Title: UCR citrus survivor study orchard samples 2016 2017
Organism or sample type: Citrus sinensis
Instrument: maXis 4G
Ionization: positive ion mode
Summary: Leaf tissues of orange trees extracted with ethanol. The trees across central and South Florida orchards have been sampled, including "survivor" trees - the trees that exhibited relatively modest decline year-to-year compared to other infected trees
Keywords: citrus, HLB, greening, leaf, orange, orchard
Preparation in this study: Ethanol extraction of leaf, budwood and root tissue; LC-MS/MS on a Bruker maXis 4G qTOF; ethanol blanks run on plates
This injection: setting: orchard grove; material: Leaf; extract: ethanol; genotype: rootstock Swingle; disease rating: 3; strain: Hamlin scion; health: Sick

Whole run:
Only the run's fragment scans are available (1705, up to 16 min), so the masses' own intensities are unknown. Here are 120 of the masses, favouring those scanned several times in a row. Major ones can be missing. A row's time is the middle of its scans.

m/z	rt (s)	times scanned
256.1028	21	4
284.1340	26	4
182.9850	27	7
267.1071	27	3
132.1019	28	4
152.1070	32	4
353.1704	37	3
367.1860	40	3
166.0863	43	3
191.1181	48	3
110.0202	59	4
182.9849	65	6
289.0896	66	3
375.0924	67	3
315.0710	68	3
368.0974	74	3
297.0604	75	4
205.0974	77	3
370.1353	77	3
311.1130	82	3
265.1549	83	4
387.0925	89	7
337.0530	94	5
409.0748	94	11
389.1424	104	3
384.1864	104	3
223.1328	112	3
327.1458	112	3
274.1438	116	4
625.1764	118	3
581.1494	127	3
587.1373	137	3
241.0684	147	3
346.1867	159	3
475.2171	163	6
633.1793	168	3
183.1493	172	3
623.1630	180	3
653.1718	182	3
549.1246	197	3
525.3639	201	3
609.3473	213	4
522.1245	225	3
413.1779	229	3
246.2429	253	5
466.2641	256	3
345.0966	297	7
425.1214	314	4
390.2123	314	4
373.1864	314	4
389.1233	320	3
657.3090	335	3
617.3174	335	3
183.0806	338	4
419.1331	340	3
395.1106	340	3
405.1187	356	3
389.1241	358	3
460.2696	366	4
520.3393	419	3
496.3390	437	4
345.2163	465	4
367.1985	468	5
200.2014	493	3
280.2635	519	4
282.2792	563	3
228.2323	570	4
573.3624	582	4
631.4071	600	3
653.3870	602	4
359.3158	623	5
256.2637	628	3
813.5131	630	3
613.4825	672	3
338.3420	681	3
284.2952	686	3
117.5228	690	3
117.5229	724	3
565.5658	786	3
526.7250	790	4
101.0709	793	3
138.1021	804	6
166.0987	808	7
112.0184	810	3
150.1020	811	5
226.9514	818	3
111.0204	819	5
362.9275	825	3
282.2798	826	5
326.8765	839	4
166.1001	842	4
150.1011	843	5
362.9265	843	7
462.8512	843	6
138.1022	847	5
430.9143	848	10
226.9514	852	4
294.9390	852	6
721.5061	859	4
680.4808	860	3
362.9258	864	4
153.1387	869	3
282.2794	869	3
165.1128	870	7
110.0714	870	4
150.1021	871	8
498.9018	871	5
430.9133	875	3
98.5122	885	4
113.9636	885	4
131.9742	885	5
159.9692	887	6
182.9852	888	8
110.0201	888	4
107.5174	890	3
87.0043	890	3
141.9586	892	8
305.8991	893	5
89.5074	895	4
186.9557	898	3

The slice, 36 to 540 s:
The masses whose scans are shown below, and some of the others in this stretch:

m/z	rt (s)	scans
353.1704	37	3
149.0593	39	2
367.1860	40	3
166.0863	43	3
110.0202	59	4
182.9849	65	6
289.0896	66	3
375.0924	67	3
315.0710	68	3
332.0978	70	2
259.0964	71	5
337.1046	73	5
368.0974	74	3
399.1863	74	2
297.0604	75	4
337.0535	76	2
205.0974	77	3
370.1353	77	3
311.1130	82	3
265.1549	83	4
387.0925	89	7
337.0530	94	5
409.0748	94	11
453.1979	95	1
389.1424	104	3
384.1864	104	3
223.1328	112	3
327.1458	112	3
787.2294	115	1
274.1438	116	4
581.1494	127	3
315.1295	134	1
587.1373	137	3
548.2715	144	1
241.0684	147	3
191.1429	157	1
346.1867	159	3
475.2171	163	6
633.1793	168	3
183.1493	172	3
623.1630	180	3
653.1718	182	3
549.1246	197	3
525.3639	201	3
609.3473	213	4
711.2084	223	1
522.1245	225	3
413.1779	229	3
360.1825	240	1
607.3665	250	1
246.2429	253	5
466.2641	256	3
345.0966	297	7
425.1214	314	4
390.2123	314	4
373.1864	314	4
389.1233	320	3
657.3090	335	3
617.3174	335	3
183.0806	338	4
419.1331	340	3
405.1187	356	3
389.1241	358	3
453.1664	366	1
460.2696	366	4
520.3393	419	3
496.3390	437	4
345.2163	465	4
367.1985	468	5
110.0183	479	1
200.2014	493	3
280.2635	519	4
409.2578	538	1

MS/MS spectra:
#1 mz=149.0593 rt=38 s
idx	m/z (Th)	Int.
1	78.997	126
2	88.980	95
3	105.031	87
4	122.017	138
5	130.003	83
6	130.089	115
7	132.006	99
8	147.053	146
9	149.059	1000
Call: Tentative composition C9H9O2+.

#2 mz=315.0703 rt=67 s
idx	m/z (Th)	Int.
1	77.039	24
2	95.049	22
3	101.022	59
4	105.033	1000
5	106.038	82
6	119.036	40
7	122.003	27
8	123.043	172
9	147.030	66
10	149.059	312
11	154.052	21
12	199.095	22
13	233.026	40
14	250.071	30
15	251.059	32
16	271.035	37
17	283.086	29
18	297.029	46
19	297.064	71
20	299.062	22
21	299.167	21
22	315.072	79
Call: Tentatively 2-benzoyloxy-3,4,5-trihydroxyhexanedioic acid, O=C(OC(C(=O)O)C(O)C(O)C(O)C(=O)O)c1ccccc1 (C13H14O9, [M+H]+). Estimated probability 0.62.
Annotated peaks:
  101.022 = C4H5O3+
  105.033 = C7H5O+
  123.043 = C7H7O2+ loss of C6H8O7
  147.030 = C5H7O5+ loss of C8H8O4
  149.059 = C9H9O2+ loss of C4H6O7
  315.072 = precursor
Chance of each structure for C13H14O9 [M+H]+:
  2-benzoyloxy-3,4,5-trihydroxyhexanedioic acid, O=C(OC(C(=O)O)C(O)C(O)C(O)C(=O)O)c1ccccc1, p=62%
  other, p=38%

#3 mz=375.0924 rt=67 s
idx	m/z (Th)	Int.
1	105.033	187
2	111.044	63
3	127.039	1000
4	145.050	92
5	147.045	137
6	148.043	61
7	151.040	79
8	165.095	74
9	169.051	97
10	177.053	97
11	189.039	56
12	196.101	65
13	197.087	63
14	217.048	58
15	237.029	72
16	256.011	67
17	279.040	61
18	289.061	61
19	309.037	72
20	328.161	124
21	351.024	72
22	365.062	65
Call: Tentative composition C15H19O11+. Estimated probability 0.65.
Annotated peaks:
  105.033 = C7H5O+
  111.044 = C6H7O2+
  127.039 = C6H7O3+
  145.050 = C6H9O4+
  147.045 = C9H7O2+
  177.053 = C10H9O3+ loss of C5H10O8
  189.039 = C7H9O6+ loss of C8H10O5
  217.048 = C12H9O4+

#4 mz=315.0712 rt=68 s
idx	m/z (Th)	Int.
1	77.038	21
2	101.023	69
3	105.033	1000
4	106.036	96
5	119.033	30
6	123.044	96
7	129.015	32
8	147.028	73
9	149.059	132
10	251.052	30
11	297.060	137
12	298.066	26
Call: Tentatively 2-benzoyloxy-3,4,5-trihydroxyhexanedioic acid, O=C(OC(C(=O)O)C(O)C(O)C(O)C(=O)O)c1ccccc1 (C13H14O9, [M+H]+). Estimated probability 0.65.
Annotated peaks:
  101.023 = C4H5O3+
  105.033 = C7H5O+
  123.044 = C7H7O2+ loss of C6H8O7
  147.028 = C5H7O5+ loss of C8H8O4
  149.059 = C9H9O2+ loss of C4H6O7
  297.060 = C13H13O8+ loss of H2O
Chance of each structure for C13H14O9 [M+H]+:
  2-benzoyloxy-3,4,5-trihydroxyhexanedioic acid, O=C(OC(C(=O)O)C(O)C(O)C(O)C(=O)O)c1ccccc1, p=65%
  other, p=35%

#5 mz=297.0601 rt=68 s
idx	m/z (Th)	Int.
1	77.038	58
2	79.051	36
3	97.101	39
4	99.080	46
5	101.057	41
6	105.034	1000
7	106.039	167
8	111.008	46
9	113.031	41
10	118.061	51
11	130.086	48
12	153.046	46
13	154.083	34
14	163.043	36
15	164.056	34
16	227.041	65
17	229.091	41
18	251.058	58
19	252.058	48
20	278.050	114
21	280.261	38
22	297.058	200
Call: Tentative composition C13H13O8+. A better scan would help confirm this. Estimated probability 0.80.
Annotated peaks:
  77.038 = C6H5+
  105.034 = C7H5O+ loss of C6H8O7
  111.008 = C5H3O3+ loss of C8H10O5
  297.058 = precursor

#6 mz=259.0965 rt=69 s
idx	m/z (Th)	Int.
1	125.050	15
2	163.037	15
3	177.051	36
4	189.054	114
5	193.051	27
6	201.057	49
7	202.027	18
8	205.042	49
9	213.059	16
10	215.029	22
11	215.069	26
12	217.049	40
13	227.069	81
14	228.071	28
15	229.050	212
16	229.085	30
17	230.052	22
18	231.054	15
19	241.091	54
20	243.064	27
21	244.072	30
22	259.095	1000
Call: C15H15O4+; most likely C15H14O4 as [M+H]+. No structure assigned. Estimated probability 0.85.
Annotated peaks:
  189.054 = C11H9O3+ loss of C4H6O
  215.069 = C13H11O3+ loss of C2H4O
  217.049 = C12H9O4+ loss of C3H6
  227.069 = C14H11O3+ loss of CH4O
  229.050 = C13H9O4+ loss of C2H6
  229.085 = C14H13O3+ loss of CH2O
  243.064 = C14H11O4+ loss of CH4
  259.095 = precursor
Chance of each structure for C15H14O4 [M+H]+:
  Xanthoxyletin, COc1c2c(cc3oc(=O)ccc13)OC(C)(C)C=C2, p=24%
  5-Methoxyseselin, COc1cc2c(c3oc(=O)ccc13)C=CC(C)(C)O2, p=7%
  other, p=69%

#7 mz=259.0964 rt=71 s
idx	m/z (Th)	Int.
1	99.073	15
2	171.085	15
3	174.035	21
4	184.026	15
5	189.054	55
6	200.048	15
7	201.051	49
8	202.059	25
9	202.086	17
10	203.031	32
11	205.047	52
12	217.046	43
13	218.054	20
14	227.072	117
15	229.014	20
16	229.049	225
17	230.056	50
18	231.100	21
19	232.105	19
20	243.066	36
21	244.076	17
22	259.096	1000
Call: Composition C15H15O4+; not identified further. A better scan would help confirm this. Estimated probability 0.97.
Annotated peaks:
  189.054 = C11H9O3+ loss of C4H6O
  227.072 = C14H11O3+ loss of CH4O
  229.049 = C13H9O4+ loss of C2H6
  231.100 = C14H15O3+ loss of CO
  243.066 = C14H11O4+ loss of CH4
  259.096 = precursor
Chance of each structure for C15H14O4 [M+H]+:
  5-Methoxyseselin, COc1cc2c(c3oc(=O)ccc13)C=CC(C)(C)O2, p=9%
  4-methoxy-8,8-dimethylpyrano[2,3-f]chromen-2-one, COc1cc(=O)oc2c3c(ccc12)OC(C)(C)C=C3, p=8%
  Xanthoxyletin, COc1c2c(cc3oc(=O)ccc13)OC(C)(C)C=C2, p=6%
  Alloxanthoxyletin, COc1cc2oc(=O)ccc2c2c1C=CC(C)(C)O2, p=5%
  other, p=72%

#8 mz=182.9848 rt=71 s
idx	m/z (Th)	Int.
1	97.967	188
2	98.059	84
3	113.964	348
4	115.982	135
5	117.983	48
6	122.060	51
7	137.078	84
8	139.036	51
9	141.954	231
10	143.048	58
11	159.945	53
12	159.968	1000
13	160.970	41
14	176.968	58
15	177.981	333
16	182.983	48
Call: Likely inorganic or metal-containing ion. Estimated probability 0.80.

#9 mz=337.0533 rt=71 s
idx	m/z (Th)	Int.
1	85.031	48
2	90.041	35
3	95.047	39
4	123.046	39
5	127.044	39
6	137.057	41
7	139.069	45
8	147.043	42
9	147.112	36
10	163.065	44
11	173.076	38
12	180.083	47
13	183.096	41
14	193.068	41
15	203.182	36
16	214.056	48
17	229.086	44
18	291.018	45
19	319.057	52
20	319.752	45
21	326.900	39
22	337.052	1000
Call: Composition C13H14NaO9+; not identified further. Another ion of the same compound would help confirm this.

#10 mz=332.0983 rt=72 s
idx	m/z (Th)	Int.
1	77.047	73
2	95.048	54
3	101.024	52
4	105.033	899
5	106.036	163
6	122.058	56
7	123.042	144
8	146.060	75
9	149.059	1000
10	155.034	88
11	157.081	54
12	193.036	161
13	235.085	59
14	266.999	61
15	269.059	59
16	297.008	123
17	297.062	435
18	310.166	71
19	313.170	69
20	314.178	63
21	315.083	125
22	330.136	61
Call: Comes out with scan 2, and together they fit one molecule, C13H14O9, as [M+H]+ there and [M+NH4]+ here. The ion is then C13H18NO9+.
Annotated peaks:
  95.048 = C6H7O+
  101.024 = C4H5O3+
  105.033 = C7H5O+
  149.059 = C9H9O2+ loss of C4H9NO7
  155.034 = C7H7O4+ loss of C6H11NO5
  297.062 = C13H13O8+ loss of H2O + NH3
Chance of each structure for C13H14O9 [M+NH4]+:
  2-benzoyloxy-3,4,5-trihydroxyhexanedioic acid, O=C(OC(C(=O)O)C(O)C(O)C(O)C(=O)O)c1ccccc1, p=45%
  O=C(OC(C(O)C(=O)O)C(O)C(O)C(=O)O)c1ccccc1 (in silico), p=4%
  other, p=51%

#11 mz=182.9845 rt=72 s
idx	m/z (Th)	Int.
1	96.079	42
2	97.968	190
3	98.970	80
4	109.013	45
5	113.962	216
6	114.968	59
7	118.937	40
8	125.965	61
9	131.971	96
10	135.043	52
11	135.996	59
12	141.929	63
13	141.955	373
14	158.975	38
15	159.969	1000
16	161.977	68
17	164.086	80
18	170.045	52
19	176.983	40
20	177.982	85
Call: Likely inorganic or metal-containing ion. Estimated probability 0.80.

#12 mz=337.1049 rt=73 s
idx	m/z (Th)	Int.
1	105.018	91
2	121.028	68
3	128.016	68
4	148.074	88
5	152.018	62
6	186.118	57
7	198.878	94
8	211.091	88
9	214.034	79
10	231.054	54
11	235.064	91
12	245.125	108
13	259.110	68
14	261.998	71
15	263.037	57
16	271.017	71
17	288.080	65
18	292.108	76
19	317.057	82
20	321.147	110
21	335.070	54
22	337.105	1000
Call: Tentative composition C18H18NaO5+. Another ion of the same compound would help confirm this.

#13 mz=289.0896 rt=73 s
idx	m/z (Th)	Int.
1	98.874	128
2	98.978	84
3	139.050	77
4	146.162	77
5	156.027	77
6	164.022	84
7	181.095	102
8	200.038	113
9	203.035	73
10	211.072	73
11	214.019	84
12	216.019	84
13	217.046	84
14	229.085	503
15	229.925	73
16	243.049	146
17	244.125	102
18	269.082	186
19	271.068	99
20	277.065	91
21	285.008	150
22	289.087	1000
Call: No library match. Formula: undetermined. Mass differences fit HF to 269.082, C2H6O to 243.049.

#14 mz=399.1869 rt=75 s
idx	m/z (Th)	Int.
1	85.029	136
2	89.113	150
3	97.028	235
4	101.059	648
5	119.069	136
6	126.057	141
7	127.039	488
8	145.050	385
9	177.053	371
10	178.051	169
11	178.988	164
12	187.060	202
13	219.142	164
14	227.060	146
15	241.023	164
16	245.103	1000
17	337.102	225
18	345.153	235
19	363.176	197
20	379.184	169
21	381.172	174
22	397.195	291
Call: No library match. Formula: undetermined. Mass differences fit 3 H2O to 345.153. By mass alone: 119.069 C5H11O3+, 85.029 C4H5O2+.

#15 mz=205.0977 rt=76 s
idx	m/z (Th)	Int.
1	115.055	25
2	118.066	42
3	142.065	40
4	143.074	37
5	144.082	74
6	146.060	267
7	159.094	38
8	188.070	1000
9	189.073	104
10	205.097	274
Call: [M+H]+ of C11H12N2O2, probably Tryptophan, NC(Cc1c[nH]c2ccccc12)C(=O)O. Estimated probability 0.83. Class: Indoles and derivatives.
Annotated peaks:
  142.065 = C10H8N+ loss of CH5NO2
  146.060 = C9H8NO+ loss of C2H5NO
  188.070 = C11H10NO2+ loss of NH3
  205.097 = precursor
Chance of each structure for C11H12N2O2 [M+H]+:
  Tryptophan, NC(Cc1c[nH]c2ccccc12)C(=O)O, p=83%
  other, p=17%

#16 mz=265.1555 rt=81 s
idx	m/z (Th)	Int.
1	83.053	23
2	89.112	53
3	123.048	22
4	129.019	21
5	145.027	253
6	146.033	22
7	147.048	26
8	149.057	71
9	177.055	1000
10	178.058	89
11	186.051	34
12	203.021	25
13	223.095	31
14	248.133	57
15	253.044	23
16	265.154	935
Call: [M+H]+ of C14H20N2O3, probably Feruloylputrescine, COc1cc(C=CC(=O)NCCCCN)ccc1O. Estimated probability 0.74. Class: Cinnamic acids and derivatives. A better scan would help confirm this.
Annotated peaks:
  145.027 = C9H5O2+
  177.055 = C10H9O3+ feruloyl acylium
  265.154 = precursor
Chance of each structure for C14H20N2O3 [M+H]+:
  Feruloylputrescine, COc1cc(C=CC(=O)NCCCCN)ccc1O, p=74%
  other, p=26%

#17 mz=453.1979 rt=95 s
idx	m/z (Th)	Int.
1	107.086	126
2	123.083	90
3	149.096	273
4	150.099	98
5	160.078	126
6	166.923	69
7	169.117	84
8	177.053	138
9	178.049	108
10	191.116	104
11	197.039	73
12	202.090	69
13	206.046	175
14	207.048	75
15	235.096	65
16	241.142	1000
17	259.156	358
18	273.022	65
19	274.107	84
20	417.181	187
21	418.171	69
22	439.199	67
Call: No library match. Formula: undetermined. By mass alone: 107.086 C8H11+.

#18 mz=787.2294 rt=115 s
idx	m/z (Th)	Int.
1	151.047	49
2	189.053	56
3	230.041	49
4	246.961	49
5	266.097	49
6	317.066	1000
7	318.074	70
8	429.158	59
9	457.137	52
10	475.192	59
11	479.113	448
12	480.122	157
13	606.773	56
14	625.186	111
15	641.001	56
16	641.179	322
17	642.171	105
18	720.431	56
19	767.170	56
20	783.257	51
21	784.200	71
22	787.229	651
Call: C34H43O21+; most likely C34H42O21 as [M+H]+. No structure assigned. Estimated probability 0.84. Class: Flavonoids.
Annotated peaks:
  317.066 = C16H13O7+
  429.158 = C16H29O13+
  475.192 = C25H31O9+
  787.229 = precursor
Chance of each structure for C34H42O21 [M+H]+:
  COc1ccc(-c2oc3cc(OC4OC(CO)C(O)C(O)C4O)cc(O)c3c(=O)c2OC2OC(COC3OC(C)C(O)C(O)C3O)C(O)C(O)C2O)cc1O, p=19%
  COc1cc(-c2oc3cc(OC4OC(CO)C(O)C(O)C4O)cc(O)c3c(=O)c2OC2OC(COC3OC(C)C(O)C(O)C3O)C(O)C(O)C2O)ccc1O, p=14%
  COc1cc(-c2oc3cc(OC4OC(COC5OC(C)C(O)C(O)C5O)C(O)C(O)C4O)cc(O)c3c(=O)c2OC2OC(CO)C(O)C(O)C2O)ccc1O, p=13%
  other, p=54%

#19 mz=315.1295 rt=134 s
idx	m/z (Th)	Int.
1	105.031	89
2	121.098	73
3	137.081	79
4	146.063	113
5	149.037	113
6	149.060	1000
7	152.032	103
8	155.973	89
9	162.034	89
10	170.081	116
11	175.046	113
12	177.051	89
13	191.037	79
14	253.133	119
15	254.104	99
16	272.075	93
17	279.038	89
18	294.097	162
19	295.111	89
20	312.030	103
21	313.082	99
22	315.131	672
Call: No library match. Formula candidates: C12H19N4O6+, score 0.17.

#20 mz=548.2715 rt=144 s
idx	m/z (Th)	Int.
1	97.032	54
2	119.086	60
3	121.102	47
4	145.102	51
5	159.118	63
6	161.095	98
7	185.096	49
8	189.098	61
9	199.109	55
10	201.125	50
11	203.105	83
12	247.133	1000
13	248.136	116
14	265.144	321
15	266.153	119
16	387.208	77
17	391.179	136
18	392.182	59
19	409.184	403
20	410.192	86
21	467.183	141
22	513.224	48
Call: Tentative composition C25H42NO12+. Estimated probability 0.60.
Annotated peaks:
  119.086 = C9H11+
  121.102 = C9H13+
  145.102 = C11H13+
  159.118 = C12H15+
  161.095 = C11H13O+
  185.096 = C13H13O+
  203.105 = C13H15O2+
  247.133 = C15H19O3+
  265.144 = C15H21O4+
  266.153 = C18H20NO+
  391.179 = C14H31O12+ loss of C11H11N

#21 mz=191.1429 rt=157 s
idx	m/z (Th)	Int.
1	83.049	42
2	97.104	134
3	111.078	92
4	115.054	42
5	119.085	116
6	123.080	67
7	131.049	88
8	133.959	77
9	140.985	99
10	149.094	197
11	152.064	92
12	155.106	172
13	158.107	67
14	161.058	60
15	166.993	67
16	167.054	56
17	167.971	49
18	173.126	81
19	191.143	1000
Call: Tentative composition C13H19O+.

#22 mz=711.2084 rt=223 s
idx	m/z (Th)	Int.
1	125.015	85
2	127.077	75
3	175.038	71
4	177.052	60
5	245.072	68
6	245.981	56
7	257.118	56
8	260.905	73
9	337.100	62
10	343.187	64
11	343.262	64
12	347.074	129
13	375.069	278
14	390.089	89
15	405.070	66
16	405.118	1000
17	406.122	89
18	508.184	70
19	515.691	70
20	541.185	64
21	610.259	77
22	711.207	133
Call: Tentative composition C32H39O18+. A better scan would help confirm this. Estimated probability 0.79.
Annotated peaks:
  175.038 = C10H7O3+
  257.118 = C16H17O3+
  343.187 = C21H27O4+
  347.074 = C17H15O8+
  375.069 = C18H15O9+
  405.118 = C20H21O9+
  711.207 = precursor

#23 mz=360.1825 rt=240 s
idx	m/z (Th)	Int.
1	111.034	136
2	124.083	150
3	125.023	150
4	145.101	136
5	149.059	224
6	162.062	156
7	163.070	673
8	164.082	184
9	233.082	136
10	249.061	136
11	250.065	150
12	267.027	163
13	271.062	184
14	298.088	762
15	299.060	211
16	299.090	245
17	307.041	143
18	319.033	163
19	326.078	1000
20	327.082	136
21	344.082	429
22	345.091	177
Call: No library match. Formula: undetermined. By mass alone: 145.101 C11H13+.

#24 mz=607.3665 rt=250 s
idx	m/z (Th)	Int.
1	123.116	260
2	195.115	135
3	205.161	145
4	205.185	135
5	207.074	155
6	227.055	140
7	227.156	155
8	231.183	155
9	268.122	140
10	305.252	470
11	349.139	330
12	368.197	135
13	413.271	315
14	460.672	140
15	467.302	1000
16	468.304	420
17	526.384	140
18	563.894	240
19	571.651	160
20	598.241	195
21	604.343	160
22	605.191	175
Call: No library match. Formula: undetermined.

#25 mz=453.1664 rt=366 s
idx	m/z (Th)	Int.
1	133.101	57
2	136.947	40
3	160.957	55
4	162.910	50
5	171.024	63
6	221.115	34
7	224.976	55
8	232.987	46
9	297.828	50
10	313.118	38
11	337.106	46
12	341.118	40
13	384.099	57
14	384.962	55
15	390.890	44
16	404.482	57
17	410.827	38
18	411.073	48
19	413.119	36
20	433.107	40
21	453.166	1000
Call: Tentative composition C24H30KO6+. Another ion of the same compound would help confirm this.

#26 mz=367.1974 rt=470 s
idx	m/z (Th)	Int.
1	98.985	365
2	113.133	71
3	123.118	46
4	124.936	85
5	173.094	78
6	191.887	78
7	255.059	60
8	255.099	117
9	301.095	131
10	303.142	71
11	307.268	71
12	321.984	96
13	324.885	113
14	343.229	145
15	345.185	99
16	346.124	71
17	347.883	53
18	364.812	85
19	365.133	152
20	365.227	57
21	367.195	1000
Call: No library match. Formula: undetermined. By mass alone: 123.118 C9H15+, 113.133 C8H17+.

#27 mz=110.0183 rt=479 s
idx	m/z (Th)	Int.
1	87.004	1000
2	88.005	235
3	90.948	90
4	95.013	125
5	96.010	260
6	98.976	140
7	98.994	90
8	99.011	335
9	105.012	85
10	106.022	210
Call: Likely inorganic or metal-containing ion. Estimated probability 0.81.

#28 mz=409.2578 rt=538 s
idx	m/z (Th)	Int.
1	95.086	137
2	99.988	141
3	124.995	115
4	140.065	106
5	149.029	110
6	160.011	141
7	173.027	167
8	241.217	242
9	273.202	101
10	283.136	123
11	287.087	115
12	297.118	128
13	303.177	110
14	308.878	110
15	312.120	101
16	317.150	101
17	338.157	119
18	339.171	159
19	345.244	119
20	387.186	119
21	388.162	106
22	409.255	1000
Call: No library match. Formula: undetermined. Mass differences fit CH2O2 + H2O to 345.244. By mass alone: 95.086 C7H11+.

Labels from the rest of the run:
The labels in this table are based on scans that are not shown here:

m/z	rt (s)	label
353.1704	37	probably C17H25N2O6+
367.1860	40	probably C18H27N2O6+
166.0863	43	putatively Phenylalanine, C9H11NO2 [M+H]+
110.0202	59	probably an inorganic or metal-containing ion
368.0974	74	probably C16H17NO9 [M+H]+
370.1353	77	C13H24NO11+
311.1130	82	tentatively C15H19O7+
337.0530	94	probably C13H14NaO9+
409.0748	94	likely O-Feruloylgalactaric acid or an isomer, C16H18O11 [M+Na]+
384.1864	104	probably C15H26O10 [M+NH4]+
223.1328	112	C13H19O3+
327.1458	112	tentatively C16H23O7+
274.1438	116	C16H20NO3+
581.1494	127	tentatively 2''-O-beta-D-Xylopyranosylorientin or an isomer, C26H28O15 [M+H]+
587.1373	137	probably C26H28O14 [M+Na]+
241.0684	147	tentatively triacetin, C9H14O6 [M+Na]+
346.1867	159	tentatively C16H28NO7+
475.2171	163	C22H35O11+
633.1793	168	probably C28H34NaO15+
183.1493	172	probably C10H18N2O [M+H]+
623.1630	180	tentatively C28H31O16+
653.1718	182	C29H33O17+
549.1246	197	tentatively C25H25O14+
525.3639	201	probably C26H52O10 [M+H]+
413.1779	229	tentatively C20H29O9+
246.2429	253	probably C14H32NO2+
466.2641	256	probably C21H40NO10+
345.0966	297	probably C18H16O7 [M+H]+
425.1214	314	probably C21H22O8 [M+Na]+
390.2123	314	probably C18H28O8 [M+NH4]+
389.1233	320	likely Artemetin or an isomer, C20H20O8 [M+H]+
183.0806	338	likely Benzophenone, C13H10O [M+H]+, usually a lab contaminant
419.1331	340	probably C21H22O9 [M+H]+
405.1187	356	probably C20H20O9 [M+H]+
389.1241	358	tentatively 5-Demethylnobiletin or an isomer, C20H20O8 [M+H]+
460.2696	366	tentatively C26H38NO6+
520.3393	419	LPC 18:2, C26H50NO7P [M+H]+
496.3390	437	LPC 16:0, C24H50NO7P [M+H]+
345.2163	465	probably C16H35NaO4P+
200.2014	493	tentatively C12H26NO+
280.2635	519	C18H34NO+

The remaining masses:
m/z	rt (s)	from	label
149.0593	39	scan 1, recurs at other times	tentatively C9H9O2+ (perhaps background, or a peak's tail)
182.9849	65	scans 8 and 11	probably an inorganic or metal-containing ion
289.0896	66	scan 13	unassigned
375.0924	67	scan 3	tentatively C15H19O11+
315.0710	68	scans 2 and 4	tentatively 2-benzoyloxy-3,4,5-trihydroxyhexanedioic acid, C13H14O9 [M+H]+
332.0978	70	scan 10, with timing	probably [M+NH4]+ of the molecule that gives 315.0710 (C13H14O9)
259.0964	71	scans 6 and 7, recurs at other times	probably C15H14O4 [M+H]+ (perhaps background, or a peak's tail)
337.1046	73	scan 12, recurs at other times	tentatively C18H18NaO5+ (perhaps background, or a peak's tail)
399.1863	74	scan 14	unassigned
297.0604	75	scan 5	tentatively C13H13O8+
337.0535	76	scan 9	probably C13H14NaO9+
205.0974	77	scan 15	likely Tryptophan, C11H12N2O2 [M+H]+
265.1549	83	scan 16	likely Feruloylputrescine, C14H20N2O3 [M+H]+
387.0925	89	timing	probably [M+H]+ of the molecule that gives 409.0748 (likely O-Feruloylgalactaric acid or an isomer)
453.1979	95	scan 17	unassigned
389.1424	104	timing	probably [M+Na]+ of the molecule that gives 384.1864 (C15H26O10)
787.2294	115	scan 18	probably C34H42O21 [M+H]+
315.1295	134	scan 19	unassigned
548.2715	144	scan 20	tentatively C25H42NO12+
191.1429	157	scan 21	tentatively C13H19O+
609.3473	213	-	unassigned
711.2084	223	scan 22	tentatively C32H39O18+
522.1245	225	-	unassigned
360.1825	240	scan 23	unassigned
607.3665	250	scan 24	unassigned
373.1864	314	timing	probably [M+H]+ of the molecule that gives 390.2123 (C18H28O8)
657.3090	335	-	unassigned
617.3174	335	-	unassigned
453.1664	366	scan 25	tentatively C24H30KO6+
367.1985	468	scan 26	unassigned
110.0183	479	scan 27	probably an inorganic or metal-containing ion
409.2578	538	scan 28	unassigned

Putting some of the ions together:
- At 68 s, 2 masses probably come from one molecule, tentatively 2-benzoyloxy-3,4,5-trihydroxyhexanedioic acid (C13H14O9): 315.0710 [M+H]+ and 332.0978 [M+NH4]+.
- At 94 s, 2 masses probably come from one molecule, likely O-Feruloylgalactaric acid or an isomer (C16H18O11): 409.0748 [M+Na]+ and 387.0925 [M+H]+.
- At 104 s, 2 masses probably come from one molecule, C15H26O10: 384.1864 [M+NH4]+ and 389.1424 [M+Na]+.
- At 314 s, 2 masses probably come from one molecule, C18H28O8: 390.2123 [M+NH4]+ and 373.1864 [M+H]+.